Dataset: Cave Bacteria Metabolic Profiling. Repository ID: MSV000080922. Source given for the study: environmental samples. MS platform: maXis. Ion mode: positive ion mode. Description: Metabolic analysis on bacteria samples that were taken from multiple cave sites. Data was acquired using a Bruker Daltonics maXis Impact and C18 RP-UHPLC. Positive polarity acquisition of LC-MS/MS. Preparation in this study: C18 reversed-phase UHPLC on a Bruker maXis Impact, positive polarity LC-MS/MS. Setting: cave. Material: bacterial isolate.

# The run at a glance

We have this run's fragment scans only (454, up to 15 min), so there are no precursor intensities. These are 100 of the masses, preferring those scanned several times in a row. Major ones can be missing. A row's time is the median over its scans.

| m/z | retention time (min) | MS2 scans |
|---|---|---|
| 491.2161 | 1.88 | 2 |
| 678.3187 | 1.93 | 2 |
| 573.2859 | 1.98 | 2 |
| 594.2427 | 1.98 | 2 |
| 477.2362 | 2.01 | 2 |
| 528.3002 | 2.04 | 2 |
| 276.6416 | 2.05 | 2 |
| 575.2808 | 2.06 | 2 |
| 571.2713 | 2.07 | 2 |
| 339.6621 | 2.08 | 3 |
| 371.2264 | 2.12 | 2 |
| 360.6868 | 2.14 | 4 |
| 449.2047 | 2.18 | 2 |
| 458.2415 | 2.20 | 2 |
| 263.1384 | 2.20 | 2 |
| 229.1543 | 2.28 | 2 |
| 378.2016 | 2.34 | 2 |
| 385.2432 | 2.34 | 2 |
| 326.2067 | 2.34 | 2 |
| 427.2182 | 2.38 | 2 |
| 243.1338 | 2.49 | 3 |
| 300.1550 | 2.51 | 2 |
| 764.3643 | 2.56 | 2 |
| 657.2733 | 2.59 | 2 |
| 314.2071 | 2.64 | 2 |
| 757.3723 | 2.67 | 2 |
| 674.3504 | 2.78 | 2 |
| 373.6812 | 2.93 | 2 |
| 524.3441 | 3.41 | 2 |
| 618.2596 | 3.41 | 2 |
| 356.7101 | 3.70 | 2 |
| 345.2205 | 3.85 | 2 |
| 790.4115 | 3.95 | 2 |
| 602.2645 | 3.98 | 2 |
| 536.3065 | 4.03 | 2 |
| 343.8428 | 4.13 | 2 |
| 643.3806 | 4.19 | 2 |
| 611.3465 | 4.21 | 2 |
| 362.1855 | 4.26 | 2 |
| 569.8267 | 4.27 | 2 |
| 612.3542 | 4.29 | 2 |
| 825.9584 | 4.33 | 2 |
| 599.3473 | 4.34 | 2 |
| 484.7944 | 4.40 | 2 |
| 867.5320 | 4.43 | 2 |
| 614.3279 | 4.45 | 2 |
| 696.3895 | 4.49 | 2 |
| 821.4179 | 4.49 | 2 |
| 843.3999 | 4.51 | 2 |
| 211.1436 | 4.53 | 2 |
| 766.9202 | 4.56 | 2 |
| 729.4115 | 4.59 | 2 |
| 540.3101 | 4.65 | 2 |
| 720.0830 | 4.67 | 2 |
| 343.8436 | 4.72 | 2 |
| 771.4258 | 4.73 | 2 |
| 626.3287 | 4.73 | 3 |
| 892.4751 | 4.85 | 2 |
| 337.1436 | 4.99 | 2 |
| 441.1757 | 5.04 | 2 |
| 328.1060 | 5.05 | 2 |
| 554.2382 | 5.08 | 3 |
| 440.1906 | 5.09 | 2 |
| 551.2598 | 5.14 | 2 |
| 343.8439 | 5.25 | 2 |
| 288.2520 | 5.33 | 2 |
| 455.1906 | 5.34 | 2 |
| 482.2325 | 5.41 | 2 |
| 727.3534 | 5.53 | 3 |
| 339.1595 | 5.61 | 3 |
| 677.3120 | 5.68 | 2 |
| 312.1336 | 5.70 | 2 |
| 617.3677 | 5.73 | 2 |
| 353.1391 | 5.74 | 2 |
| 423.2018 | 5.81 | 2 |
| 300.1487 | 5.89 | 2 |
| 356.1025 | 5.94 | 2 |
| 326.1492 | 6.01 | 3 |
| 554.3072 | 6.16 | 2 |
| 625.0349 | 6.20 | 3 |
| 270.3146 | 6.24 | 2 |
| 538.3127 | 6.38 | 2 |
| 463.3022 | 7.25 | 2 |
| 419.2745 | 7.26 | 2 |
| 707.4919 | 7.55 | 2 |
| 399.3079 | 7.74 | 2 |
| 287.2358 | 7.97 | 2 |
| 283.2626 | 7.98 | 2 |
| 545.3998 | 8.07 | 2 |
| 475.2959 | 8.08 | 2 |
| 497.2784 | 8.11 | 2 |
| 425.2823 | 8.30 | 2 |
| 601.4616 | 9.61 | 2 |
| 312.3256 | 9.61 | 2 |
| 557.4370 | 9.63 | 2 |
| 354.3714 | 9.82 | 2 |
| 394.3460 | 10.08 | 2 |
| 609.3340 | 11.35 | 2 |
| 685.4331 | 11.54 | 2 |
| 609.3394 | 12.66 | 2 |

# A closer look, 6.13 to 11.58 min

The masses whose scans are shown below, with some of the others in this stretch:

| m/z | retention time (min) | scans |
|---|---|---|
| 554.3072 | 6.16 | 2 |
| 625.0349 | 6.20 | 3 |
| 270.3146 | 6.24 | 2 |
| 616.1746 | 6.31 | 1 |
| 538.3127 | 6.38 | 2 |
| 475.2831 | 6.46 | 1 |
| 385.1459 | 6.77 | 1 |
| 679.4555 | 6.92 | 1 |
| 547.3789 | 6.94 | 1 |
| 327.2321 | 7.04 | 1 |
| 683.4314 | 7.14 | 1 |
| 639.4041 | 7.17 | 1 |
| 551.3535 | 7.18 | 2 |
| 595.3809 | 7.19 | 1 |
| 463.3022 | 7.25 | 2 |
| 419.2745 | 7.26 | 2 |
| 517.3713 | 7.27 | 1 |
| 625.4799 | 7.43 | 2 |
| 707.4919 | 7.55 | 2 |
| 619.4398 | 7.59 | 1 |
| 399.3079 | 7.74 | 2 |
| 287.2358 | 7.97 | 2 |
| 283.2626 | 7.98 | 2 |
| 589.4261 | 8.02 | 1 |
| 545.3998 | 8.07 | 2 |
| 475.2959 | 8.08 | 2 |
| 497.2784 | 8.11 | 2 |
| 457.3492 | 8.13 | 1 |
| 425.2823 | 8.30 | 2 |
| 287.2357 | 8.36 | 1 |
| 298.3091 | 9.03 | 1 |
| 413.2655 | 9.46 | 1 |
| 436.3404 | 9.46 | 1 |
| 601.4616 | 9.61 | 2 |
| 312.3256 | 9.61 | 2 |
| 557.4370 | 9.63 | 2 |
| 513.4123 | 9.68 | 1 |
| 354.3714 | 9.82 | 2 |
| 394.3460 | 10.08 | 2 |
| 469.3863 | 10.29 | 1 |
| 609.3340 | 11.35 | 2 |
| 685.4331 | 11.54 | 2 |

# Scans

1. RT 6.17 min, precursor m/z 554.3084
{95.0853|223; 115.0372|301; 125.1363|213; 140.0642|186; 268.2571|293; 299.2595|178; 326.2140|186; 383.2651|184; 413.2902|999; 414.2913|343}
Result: Best ion formula, uncertain: C25H49NO10P+. (p = 0.58).
Fragment ions:
95.0853 C7H11+
115.0372 C5H7O3+
299.2595 C18H35O3+
326.2140 C14H32NO7+
413.2902 C23H41O6+

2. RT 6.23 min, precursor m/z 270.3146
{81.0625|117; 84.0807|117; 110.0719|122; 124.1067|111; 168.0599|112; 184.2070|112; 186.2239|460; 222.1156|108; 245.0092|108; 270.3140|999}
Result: Best ion formula, uncertain: C18H40N+. A better scan would help confirm this.

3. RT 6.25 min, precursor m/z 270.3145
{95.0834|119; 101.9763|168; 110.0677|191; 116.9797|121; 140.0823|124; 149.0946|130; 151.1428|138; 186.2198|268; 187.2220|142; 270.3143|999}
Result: Best ion formula, uncertain: C18H40N+. Much of the strong signal is not assigned to this ion.

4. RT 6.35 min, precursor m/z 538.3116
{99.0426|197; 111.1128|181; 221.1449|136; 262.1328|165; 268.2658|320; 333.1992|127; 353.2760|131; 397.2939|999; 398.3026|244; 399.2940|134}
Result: Likely the lipid PE 20:1;O (C25H48NO9P, [M+H]+). A better scan would help confirm this. (p = 0.77).
Fragment ions:
99.0426 C5H7O2+
268.2658 C17H34NO+
397.2939 C23H41O5+
398.3026 C19H45NO5P+

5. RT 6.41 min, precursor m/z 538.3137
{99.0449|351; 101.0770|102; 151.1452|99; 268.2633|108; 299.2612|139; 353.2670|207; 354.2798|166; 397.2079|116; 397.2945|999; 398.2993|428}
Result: Best ion formula, uncertain: C25H49NO9P+. (p = 0.58).
Fragment ions:
99.0449 C5H7O2+
268.2633 C17H34NO+
299.2612 C18H35O3+
353.2670 C21H37O4+
397.2945 C23H41O5+

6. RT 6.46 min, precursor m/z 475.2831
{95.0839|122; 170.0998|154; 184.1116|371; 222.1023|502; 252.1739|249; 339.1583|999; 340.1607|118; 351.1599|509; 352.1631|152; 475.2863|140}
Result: Ranked ion formulas (unconfirmed): C23H43N2O6S+, score 0.12.

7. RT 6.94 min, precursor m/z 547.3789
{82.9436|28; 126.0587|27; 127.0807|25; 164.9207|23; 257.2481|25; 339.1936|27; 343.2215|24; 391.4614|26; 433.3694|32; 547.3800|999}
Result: Best ion formula, uncertain: C27H56NaO9+. This ion alone may not settle the call.

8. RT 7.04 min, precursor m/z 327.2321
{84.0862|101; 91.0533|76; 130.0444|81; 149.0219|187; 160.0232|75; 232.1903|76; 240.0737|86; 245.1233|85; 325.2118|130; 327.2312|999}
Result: Best ion formula, uncertain: C22H31O2+. A better scan would help confirm this.

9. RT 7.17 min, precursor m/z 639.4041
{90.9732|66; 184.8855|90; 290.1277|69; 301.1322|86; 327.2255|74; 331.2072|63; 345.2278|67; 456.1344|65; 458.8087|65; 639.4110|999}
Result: Best ion formula, uncertain: C33H60NaO10+. This ion alone may not settle the call.

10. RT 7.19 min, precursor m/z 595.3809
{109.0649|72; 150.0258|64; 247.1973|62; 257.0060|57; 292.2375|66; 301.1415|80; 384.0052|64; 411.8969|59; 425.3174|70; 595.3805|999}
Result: Best ion formula, uncertain: C31H56NaO9+. This ion alone may not settle the call.

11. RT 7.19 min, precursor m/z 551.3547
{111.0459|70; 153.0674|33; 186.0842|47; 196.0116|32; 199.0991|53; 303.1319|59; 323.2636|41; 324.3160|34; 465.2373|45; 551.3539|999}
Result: Best ion formula, uncertain: C29H52NaO8+. This ion alone may not settle the call.

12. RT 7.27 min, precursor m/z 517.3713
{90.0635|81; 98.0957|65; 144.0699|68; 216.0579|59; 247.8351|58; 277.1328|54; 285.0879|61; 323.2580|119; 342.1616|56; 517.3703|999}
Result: Best ion formula, uncertain: C26H54NaO8+. This ion alone may not settle the call.

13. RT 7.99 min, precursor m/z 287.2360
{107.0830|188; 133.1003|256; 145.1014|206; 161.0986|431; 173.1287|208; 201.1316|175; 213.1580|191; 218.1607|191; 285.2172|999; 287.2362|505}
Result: Best ion formula, uncertain: C20H31O+. Much of the strong signal is not assigned to this ion.

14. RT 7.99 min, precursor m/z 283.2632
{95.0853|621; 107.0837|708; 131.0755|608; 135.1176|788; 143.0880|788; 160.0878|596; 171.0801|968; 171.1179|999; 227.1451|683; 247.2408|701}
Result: Best ion formula, uncertain: C18H35O2+. Much of the strong signal is not assigned to this ion.

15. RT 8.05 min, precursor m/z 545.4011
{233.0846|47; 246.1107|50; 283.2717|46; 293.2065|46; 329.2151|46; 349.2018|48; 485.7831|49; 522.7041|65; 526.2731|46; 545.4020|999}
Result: Best ion formula, uncertain: C28H58NaO8+. This ion alone may not settle the call.

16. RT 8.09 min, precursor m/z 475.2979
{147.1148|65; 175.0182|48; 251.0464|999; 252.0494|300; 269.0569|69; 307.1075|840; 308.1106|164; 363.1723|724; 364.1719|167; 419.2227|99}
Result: Ion C28H44O4P+, likely [M+H]+ of C28H43O4P; structure open. (p = 0.86). Likely class: Organic phosphoric acids and derivatives.
Fragment ions:
307.1075 C16H20O4P+
363.1723 C20H28O4P+

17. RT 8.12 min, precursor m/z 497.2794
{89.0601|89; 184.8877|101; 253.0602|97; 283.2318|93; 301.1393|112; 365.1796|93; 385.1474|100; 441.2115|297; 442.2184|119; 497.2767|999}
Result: Appears at about the same time as scan 16, and the two masses fit one molecule, C28H43O4P, as [M+H]+ there and [M+Na]+ here. The ion is then C28H43NaO4P+.

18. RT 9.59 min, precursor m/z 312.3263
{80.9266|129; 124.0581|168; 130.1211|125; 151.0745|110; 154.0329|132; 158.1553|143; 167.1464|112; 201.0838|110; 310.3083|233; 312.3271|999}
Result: Best ion formula, uncertain: C20H42NO+. Much of the strong signal is not assigned to this ion.

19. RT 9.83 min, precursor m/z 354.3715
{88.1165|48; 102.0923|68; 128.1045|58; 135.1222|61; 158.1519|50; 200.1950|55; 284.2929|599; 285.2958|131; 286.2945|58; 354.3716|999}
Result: Ion C23H48NO+, likely [M+H]+ of C23H47NO; structure open. (p = 0.84). Likely class: Fatty Acyls.
Possible structures for C23H47NO [M+H]+ (probability):
amylamine-C18:0, CCCCCCCCCCCCCCCCCC(=O)NCCCCC: 9%
N-(3-methylbutyl)octadecanamide, CCCCCCCCCCCCCCCCCC(=O)NCCC(C)C: 7%
something else: 84%
Fragment ions:
102.0923 C5H12NO+
284.2929 C18H38NO+ (loss of C5H10)
354.3716 precursor

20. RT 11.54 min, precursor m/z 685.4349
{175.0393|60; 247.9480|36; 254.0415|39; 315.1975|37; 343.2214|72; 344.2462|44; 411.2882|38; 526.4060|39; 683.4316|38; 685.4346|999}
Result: The ion is C42H63NaO4P+. This ion alone may not settle the call.

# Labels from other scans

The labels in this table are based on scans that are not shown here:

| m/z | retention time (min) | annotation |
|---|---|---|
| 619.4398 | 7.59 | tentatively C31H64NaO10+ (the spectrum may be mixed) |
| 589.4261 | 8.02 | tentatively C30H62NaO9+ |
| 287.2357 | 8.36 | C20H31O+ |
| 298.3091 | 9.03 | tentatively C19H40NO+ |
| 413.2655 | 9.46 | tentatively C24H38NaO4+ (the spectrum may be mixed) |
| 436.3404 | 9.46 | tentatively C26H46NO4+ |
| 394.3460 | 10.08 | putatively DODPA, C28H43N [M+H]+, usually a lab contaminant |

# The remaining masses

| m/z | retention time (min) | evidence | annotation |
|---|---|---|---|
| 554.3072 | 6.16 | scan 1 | tentatively C25H49NO10P+ |
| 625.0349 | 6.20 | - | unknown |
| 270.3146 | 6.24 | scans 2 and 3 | tentatively C18H40N+ |
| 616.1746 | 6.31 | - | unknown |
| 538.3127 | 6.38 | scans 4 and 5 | likely PE 20:1;O, C25H48NO9P [M+H]+ |
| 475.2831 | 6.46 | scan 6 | unknown |
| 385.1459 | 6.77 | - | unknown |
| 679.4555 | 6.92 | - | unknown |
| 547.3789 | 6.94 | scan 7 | tentatively C27H56NaO9+ |
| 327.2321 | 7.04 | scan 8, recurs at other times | tentatively C22H31O2+ (perhaps background, or a peak's tail) |
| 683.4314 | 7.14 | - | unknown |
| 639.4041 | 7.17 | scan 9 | tentatively C33H60NaO10+ |
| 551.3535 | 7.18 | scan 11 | tentatively C29H52NaO8+ |
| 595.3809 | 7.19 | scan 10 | tentatively C31H56NaO9+ |
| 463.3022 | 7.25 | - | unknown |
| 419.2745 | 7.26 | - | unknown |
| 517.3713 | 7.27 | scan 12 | tentatively C26H54NaO8+ |
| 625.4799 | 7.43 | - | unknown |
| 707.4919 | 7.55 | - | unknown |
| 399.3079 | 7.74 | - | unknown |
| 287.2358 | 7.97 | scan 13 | tentatively C20H31O+ (the spectrum may be mixed) |
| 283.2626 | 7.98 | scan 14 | tentatively C18H35O2+ (the spectrum may be mixed) |
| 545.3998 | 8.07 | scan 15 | tentatively C28H58NaO8+ |
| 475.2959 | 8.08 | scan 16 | probably C28H43O4P [M+H]+ |
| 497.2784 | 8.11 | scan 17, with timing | probably [M+Na]+ of the molecule that gives 475.2959 (C28H43O4P) |
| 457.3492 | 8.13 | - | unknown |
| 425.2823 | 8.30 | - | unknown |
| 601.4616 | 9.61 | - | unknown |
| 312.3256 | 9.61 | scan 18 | tentatively C20H42NO+ (the spectrum may be mixed) |
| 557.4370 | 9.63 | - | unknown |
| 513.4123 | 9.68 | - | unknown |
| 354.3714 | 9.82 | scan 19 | probably C23H47NO [M+H]+ |
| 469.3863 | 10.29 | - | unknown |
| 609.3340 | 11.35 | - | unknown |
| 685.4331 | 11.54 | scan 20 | probably C42H63NaO4P+ |

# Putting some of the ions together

- At 8.08 min, 2 masses probably come from one molecule, C28H43O4P: 475.2959 [M+H]+ and 497.2784 [M+Na]+.